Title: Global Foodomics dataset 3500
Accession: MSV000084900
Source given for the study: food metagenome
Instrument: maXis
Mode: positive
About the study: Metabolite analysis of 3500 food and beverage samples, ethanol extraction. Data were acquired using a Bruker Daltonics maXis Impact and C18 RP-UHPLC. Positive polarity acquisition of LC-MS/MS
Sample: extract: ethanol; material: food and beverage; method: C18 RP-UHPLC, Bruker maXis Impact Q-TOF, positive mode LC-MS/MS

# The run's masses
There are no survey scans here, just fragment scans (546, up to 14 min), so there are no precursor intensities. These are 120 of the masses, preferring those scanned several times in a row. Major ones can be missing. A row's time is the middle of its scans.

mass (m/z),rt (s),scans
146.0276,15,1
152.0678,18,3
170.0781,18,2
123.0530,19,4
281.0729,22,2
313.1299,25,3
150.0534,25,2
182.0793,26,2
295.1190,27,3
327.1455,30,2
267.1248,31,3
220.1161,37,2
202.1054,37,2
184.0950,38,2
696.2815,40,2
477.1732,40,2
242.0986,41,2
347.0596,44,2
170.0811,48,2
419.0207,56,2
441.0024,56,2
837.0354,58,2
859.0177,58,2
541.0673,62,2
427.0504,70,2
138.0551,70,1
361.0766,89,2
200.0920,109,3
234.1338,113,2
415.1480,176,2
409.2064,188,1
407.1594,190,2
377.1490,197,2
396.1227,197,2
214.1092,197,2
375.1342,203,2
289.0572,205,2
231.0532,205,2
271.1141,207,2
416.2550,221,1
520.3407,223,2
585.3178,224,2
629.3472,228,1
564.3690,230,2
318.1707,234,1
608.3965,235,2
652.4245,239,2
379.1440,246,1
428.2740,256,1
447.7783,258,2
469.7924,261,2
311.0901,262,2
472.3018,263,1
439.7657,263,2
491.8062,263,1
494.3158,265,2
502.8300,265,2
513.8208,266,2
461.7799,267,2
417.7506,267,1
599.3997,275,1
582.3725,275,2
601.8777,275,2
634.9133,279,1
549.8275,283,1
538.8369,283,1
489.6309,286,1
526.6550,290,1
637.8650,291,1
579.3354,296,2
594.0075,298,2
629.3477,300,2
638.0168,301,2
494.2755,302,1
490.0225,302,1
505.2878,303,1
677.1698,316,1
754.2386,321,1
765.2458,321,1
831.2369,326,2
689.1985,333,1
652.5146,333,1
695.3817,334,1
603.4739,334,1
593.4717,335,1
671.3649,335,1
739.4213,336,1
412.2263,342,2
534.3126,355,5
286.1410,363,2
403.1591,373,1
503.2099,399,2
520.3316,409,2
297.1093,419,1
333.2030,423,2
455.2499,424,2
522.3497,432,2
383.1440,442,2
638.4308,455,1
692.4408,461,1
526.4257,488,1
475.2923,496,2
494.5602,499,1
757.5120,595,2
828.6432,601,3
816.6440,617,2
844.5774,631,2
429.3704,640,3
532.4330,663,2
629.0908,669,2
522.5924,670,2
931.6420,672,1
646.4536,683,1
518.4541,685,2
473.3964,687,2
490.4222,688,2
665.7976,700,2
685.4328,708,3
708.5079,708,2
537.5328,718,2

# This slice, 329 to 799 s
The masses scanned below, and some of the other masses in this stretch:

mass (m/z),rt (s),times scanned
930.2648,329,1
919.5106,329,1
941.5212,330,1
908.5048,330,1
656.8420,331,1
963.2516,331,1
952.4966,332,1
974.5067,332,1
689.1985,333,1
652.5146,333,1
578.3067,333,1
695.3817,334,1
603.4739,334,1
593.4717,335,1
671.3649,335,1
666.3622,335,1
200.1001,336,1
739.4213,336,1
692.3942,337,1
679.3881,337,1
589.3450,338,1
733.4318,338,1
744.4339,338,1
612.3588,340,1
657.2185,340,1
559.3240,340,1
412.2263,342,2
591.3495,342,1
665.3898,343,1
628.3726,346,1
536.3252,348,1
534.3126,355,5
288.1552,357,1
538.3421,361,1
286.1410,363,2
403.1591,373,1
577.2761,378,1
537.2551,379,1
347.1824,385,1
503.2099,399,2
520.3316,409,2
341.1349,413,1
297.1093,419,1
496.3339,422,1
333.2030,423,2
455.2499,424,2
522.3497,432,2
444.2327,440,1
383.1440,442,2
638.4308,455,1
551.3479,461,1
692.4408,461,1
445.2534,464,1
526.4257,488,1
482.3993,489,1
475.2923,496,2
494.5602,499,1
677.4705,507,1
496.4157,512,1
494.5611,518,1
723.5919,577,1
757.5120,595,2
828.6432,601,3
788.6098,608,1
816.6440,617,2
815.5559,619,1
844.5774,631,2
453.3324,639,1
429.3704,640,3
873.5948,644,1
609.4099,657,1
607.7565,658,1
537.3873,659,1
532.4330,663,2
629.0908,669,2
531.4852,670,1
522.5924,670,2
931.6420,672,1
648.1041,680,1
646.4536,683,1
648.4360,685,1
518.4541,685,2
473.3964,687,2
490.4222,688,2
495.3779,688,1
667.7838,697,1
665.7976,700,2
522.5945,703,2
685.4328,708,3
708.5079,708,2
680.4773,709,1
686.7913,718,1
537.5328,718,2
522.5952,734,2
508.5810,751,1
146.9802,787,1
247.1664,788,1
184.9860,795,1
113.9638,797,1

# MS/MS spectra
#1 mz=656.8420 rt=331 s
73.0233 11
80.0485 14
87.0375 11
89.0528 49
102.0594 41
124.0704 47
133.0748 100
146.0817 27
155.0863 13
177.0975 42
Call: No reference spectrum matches. No formula scored well. Small ions: 133.0748 C8H9N2+, 80.0485 C5H6N+.

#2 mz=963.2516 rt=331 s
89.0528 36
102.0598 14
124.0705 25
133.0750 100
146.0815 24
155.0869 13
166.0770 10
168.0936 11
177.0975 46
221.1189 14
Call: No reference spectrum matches. No formula scored well. Small ions: 133.0750 C8H9N2+.

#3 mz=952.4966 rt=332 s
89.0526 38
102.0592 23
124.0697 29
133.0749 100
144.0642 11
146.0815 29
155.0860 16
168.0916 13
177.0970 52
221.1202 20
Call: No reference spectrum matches. No formula scored well. Small ions: 144.0642 C6H10NO3+, 133.0749 C8H9N2+.

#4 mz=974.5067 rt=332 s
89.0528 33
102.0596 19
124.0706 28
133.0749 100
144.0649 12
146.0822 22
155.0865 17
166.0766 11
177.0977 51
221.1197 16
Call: Best ion formula, uncertain: C48H77O20+. The selected precursor is its M+1 isotope peak.

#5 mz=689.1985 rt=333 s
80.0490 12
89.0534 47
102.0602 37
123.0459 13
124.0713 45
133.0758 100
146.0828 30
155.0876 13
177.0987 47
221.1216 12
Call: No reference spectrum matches. No formula scored well. Small ions: 80.0490 C5H6N+.

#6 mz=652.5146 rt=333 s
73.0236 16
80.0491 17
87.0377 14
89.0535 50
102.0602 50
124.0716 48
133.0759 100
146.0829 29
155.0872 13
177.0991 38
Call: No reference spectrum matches. No formula scored well. Small ions: 80.0491 C5H6N+.

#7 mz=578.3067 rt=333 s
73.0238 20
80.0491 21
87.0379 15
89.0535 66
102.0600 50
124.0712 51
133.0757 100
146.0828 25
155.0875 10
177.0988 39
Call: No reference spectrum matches. No formula scored well. Small ions: 80.0491 C5H6N+.

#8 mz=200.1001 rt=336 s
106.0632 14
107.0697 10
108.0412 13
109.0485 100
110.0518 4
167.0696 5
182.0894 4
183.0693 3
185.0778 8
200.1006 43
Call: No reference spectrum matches. No formula scored well. Small ions: 107.0697 C4H11O3+.

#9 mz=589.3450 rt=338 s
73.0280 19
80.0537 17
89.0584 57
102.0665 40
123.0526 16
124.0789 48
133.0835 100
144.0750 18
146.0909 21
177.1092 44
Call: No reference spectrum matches. No formula scored well. Small ions: 146.0909 C5H12N3O2+, 89.0584 C4H9O2+, 73.0280 C3H5O2+.

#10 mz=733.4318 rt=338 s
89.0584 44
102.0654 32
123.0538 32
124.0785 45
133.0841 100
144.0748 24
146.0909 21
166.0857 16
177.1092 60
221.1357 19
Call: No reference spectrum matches. No formula scored well. Small ions: 146.0909 C5H12N3O2+, 102.0654 C3H8N3O+, 89.0584 C4H9O2+.

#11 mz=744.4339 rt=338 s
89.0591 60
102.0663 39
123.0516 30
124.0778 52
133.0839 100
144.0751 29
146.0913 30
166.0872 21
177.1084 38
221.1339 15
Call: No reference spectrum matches. No formula scored well. Small ions: 146.0913 C5H12N3O2+, 144.0751 C5H10N3O2+, 89.0591 C4H9O2+.

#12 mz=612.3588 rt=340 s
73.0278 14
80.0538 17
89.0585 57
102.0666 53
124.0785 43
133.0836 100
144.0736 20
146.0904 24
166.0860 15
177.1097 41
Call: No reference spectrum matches. No formula scored well. Small ions: 89.0585 C4H9O2+, 73.0278 C3H5O2+.

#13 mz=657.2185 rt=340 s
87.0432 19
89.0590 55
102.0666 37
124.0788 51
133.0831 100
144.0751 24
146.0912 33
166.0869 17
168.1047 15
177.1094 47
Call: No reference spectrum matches. No formula scored well. Small ions: 146.0912 C5H12N3O2+, 144.0751 C5H10N3O2+, 89.0590 C4H9O2+, 87.0432 C4H7O2+.

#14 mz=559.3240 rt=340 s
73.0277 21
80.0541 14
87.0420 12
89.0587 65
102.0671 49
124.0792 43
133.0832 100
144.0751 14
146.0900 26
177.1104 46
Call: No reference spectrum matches. No formula scored well. Small ions: 144.0751 C5H10N3O2+, 89.0587 C4H9O2+, 73.0277 C3H5O2+.

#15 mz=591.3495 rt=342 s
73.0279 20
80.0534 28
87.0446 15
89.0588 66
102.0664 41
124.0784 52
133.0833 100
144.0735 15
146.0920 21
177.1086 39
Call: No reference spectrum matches. No formula scored well. Small ions: 89.0588 C4H9O2+, 73.0279 C3H5O2+.

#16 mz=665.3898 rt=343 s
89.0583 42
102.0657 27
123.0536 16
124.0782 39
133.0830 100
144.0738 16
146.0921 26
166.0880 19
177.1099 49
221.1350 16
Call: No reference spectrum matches. No formula scored well. Small ions: 89.0583 C4H9O2+.

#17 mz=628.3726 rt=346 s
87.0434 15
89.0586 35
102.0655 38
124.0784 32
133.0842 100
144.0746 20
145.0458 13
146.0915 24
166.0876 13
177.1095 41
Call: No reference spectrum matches. No formula scored well. Small ions: 89.0586 C4H9O2+, 87.0434 C4H7O2+.

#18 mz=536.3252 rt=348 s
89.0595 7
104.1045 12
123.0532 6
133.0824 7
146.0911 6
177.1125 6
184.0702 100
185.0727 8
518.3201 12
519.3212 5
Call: Best ion formula, uncertain: C26H49NO8P+. The selected precursor is its M+2 isotope peak.

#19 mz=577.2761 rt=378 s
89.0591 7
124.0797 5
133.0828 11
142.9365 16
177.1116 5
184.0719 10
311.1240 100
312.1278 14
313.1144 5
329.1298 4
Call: Best ion formula, uncertain: C27H46O11P+. This scan alone may not settle the call.
Peaks: m/z 89.0591 C4H9O2+; m/z 177.1116 C8H17O4+; m/z 311.1240 C12H24O7P+

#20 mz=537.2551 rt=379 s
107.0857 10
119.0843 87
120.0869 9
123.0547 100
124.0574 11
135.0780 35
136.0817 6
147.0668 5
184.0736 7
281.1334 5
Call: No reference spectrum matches. No formula scored well. Small ions: 119.0843 C9H11+, 107.0857 C8H11+.

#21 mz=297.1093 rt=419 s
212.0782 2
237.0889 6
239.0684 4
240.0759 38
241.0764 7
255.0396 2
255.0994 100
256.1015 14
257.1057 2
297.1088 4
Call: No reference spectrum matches. No formula scored well.

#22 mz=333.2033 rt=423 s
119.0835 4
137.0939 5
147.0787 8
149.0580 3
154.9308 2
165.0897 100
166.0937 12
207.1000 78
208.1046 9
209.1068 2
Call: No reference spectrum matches. Formula candidates: C15H29N2O6+ 0.10.

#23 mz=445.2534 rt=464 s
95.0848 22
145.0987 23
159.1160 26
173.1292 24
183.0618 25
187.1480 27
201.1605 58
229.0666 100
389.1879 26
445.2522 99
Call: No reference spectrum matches. No formula scored well. Precursor loses C4H8 to 389.1879. Small ions: 159.1160 C12H15+, 95.0848 C7H11+.

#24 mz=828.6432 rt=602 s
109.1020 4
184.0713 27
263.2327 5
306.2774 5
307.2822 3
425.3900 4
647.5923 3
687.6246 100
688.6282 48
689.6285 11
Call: Composition C47H91NO8P+; not identified further. Likely class: Glycerophospholipids.
Peaks: m/z 184.0713 C5H15NO4P+; m/z 306.2774 C20H36NO+; m/z 687.6246 C45H83O4+

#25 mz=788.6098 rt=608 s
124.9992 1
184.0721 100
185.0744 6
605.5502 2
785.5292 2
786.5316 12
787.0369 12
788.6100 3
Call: Best ion formula, uncertain: C44H85NO8P+. The selected precursor is its M+2 isotope peak.

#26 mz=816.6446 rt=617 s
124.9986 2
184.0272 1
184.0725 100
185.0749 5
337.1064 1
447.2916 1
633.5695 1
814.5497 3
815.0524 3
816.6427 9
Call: Fragments are those of a phosphatidylcholine. Mass fits PC 38:1, C46H90NO8P, as [M+H]+.
Peaks: m/z 184.0725 C5H15NO4P+; m/z 816.6427 precursor

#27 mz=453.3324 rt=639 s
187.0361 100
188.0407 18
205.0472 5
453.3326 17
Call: Best ion formula, uncertain: C28H46NaO3+.
Peaks: m/z 187.0361 C9H8NaO3+; m/z 453.3326 precursor
Structure candidates for C28H46O3 [M+Na]+, most likely first: Cc1c(O)cc2c(c1C=O)OC(C)(CCCC(C)CCCC(C)CCCC(C)C)CC2 (0.11); Cc1cc(O)c(C=O)c2c1OC(C)(CCCC(C)CCCC(C)CCCC(C)C)CC2 (0.10); CC(=O)c1c(O)ccc2c1OC(C)(CCCC(C)CCCC(C)CCCC(C)C)CC2 (0.06); CC(=O)c1cc2c(cc1O)OC(C)(CCCC(C)CCCC(C)CCCC(C)C)CC2 (0.04); none of these (0.69)

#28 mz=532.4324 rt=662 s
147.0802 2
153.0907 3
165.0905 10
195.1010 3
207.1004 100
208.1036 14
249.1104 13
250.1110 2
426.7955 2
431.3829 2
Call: Ion C33H58NO4+, likely [M+NH4]+ of C33H54O4; structure open.
Peaks: m/z 165.0905 C10H13O2+; m/z 207.1004 C12H15O3+; m/z 249.1104 C14H17O4+
Structure candidates for C33H54O4 [M+NH4]+, most likely first: C=C(CCCC(C)CCCC(C)CCCC(C)C)CCc1c(C)c(OC(C)=O)c(C)c(C)c1OC(C)=O (in silico) (0.11); CCCCCCCCCCCCCCCCC(C)=CCc1c(C)c(OC(C)=O)c(C)c(C)c1OC(C)=O (0.06); none of these (0.83)

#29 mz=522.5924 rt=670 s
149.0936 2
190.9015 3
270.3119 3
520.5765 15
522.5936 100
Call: Likely inorganic or metal-containing ion.

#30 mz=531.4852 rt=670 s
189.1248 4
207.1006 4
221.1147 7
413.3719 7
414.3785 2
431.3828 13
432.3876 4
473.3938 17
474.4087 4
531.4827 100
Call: Composition C32H64N2NaO2+; not identified further. This ion alone may not settle the call.

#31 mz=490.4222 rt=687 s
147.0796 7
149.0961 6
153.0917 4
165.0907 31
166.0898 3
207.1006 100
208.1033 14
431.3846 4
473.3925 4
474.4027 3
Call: Formula C31H52O3, ion [M+NH4]+. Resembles alpha-TOCHOPHERYL ACETATE (CC(=O)Oc1c(C)c(C)c2c(c1C)CCC(C)(CCCC(C)CCCC(C)CCCC(C)C)O2) but not peak for peak; possibly an isomer. The spectrum does not place double bonds or branches. Belongs to Lipids and lipid-like molecules > Prenol lipids.
Peaks: m/z 147.0796 C10H11O+; m/z 149.0961 C10H13O+; m/z 165.0907 C10H13O2+; m/z 207.1006 C12H15O3+; m/z 431.3846 C29H51O2+

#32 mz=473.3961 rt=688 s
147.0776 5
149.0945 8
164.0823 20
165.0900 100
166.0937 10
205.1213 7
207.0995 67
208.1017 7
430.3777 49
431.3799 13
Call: Appears at about the same time as scan 31, and together they fit one molecule, C31H52O3, as [M+NH4]+ there and [M+H]+ here. C31H52O3, [M+H]+: alpha-TOCHOPHERYL ACETATE or an isomer (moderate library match). CC(=O)Oc1c(C)c(C)c2c(c1C)CCC(C)(CCCC(C)CCCC(C)CCCC(C)C)O2 Branching and double-bond position are not determined by this spectrum. Class: Lipids and lipid-like molecules / Prenol lipids.
Peaks: m/z 149.0945 C10H13O+; m/z 165.0900 C10H13O2+; m/z 207.0995 C12H15O3+

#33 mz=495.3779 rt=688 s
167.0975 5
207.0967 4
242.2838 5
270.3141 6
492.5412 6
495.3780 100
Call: Appears at about the same time as scan 31, and together they fit one molecule, C31H52O3, as [M+NH4]+ there and [M+Na]+ here. So this ion is probably C31H52NaO3+.

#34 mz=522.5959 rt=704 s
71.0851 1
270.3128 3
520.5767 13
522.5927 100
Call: Composition C36H76N+; not identified further.

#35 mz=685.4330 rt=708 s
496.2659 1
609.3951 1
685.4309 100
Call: [M+Na]+ of C42H63O4P, probably Tris(2,4-di-tert-butylphenyl)phosphate, CC(C)(C)c1ccc(OP(=O)(Oc2ccc(C(C)(C)C)cc2C(C)(C)C)Oc2ccc(C(C)(C)C)cc2C(C)(C)C)c(C(C)(C)C)c1. Likely class: Organic phosphoric acids and derivatives. This ion alone may not settle the call.
Peaks: m/z 496.2659 C28H42NaO4P+•; m/z 685.4309 precursor

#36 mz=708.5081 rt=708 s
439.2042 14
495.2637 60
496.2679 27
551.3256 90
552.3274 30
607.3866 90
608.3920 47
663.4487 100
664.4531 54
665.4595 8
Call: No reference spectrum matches. Formula candidates: C42H72NNaO4P+ 0.10. Precursor loses C2H7N to 663.4487.

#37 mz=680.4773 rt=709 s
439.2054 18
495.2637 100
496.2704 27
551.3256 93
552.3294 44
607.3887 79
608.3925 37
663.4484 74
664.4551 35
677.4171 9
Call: Elutes with scan 35, and the two masses fit one molecule, C42H63O4P, as [M+Na]+ there and [M+NH4]+ here. [M+NH4]+ of C42H63O4P, probably Tris(2,4-di-tert-butylphenyl)phosphate, CC(C)(C)c1ccc(OP(=O)(Oc2ccc(C(C)(C)C)cc2C(C)(C)C)Oc2ccc(C(C)(C)C)cc2C(C)(C)C)c(C(C)(C)C)c1. Likely class: Organic phosphoric acids and derivatives.
Peaks: m/z 495.2637 C30H40O4P+; m/z 496.2704 C30H41O4P+•; m/z 551.3256 C34H48O4P+; m/z 607.3887 C38H56O4P+; m/z 663.4484 C42H64O4P+; m/z 664.4551 C42H65O4P+•
Structure candidates for C42H63O4P [M+NH4]+, most likely first: Tris(2,4-di-tert-butylphenyl)phosphate, CC(C)(C)c1ccc(OP(=O)(Oc2ccc(C(C)(C)C)cc2C(C)(C)C)Oc2ccc(C(C)(C)C)cc2C(C)(C)C)c(C(C)(C)C)c1 (0.80); none of these (0.20)

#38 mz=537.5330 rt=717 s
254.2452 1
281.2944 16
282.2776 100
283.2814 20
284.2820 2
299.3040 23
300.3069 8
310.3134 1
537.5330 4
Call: [M+H]+ of C34H68N2O2; a weak lead is N-[2-(hexadecanoylamino)ethyl]hexadecanamide, CCCCCCCCCCCCCCCC(=O)NCCNC(=O)CCCCCCCCCCCCCCC or something close to it. Likely class: Fatty Acyls.
Peaks: m/z 281.2944 C18H37N2+; m/z 282.2776 C18H36NO+; m/z 299.3040 C18H39N2O+; m/z 537.5330 precursor

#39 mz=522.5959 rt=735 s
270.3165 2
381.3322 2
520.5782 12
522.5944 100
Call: Composition C36H76N+; not identified further.

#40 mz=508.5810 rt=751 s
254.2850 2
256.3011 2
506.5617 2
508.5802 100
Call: Best ion formula, uncertain: C35H74N+.

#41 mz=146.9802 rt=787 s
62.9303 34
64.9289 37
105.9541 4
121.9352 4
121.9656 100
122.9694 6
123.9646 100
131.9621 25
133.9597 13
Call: Likely inorganic or metal-containing ion.

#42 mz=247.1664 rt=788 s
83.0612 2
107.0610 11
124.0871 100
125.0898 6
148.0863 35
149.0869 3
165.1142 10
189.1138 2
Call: Best ion formula, uncertain: C12H19N6+.
Peaks: m/z 148.0863 C8H10N3+

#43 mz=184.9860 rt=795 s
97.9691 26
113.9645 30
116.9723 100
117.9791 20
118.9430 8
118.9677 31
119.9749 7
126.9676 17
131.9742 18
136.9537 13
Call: Likely inorganic or metal-containing ion.

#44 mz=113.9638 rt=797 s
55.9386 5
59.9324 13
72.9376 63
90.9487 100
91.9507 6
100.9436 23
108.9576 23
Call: Likely inorganic or metal-containing ion.

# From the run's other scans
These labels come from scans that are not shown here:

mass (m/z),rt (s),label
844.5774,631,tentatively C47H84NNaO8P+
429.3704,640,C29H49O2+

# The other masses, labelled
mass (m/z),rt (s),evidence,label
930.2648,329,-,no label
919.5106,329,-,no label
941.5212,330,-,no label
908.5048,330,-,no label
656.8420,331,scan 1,no label
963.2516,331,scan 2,no label
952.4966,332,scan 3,no label
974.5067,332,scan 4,perhaps an isotope peak of C48H77O20+
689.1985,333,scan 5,no label
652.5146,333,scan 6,no label
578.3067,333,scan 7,no label
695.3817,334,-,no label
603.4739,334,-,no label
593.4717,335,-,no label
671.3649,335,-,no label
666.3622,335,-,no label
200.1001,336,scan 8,no label
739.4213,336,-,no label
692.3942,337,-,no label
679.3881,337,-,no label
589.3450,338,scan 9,no label
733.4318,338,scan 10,no label
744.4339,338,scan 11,no label
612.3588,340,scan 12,no label
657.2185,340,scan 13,no label
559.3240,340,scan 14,no label
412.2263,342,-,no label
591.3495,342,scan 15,no label
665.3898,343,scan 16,no label
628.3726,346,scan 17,no label
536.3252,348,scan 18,perhaps an isotope peak of C26H49NO8P+
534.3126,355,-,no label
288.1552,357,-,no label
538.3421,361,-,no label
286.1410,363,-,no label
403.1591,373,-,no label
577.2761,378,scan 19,tentatively C27H46O11P+
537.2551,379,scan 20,no label
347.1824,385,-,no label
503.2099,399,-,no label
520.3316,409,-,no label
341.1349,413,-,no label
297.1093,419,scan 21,no label
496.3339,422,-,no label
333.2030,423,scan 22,no label
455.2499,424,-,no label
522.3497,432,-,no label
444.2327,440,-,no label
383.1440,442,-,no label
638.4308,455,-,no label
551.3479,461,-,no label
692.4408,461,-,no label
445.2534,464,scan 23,no label
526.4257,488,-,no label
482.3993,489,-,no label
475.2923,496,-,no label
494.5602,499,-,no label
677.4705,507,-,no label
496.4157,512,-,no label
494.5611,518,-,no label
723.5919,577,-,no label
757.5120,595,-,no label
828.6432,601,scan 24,C47H91NO8P+
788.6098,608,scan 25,perhaps an isotope peak of C44H85NO8P+
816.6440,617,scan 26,"PC 38:1, C46H90NO8P [M+H]+"
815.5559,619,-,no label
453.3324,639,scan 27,tentatively C28H46NaO3+
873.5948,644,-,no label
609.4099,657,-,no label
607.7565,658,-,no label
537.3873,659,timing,probably [M+Na]+ of the molecule that gives 532.4330 (C33H54O4)
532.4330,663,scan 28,probably C33H54O4 [M+NH4]+
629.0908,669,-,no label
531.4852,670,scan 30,probably C32H64N2NaO2+
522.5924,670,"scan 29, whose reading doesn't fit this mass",no label
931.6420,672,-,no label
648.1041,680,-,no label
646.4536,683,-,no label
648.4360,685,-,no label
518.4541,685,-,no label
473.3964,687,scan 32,"tentatively alpha-TOCHOPHERYL ACETATE or an isomer, C31H52O3 [M+H]+"
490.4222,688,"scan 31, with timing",probably [M+NH4]+ of the molecule that gives 473.3964 (tentatively alpha-TOCHOPHERYL ACETATE or an isomer)
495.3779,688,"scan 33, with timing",probably [M+Na]+ of the molecule that gives 473.3964 (tentatively alpha-TOCHOPHERYL ACETATE or an isomer)
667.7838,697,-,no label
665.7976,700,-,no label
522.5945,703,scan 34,probably C36H76N+
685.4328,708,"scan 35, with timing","probably [M+Na]+ of the molecule that gives 680.4773 (likely Tris(2,4-di-tert-butylphenyl)phosphate), usually a lab contaminant"
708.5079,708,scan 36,no label
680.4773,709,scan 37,"likely Tris(2,4-di-tert-butylphenyl)phosphate, C42H63O4P [M+NH4]+, usually a lab contaminant"
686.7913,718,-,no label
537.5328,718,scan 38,"tentatively N-[2-(hexadecanoylamino)ethyl]hexadecanamide or an isomer, C34H68N2O2 [M+H]+, usually a lab contaminant"
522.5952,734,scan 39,probably C36H76N+
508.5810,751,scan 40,tentatively C35H74N+
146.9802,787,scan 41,probably an inorganic or metal-containing ion
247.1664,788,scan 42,tentatively C12H19N6+
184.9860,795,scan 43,probably an inorganic or metal-containing ion
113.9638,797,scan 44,probably an inorganic or metal-containing ion

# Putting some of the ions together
- At 663 s, 2 masses probably come from one molecule, C33H54O4: 532.4330 [M+NH4]+ and 537.3873 [M+Na]+.
- At 687 s, 3 masses probably come from one molecule, tentatively alpha-TOCHOPHERYL ACETATE or an isomer (C31H52O3): 473.3964 [M+H]+, 495.3779 [M+Na]+ and 490.4222 [M+NH4]+.
- At 709 s, 2 masses probably come from one molecule, likely Tris(2,4-di-tert-butylphenyl)phosphate (C42H63O4P), usually a lab contaminant: 680.4773 [M+NH4]+ and 685.4328 [M+Na]+.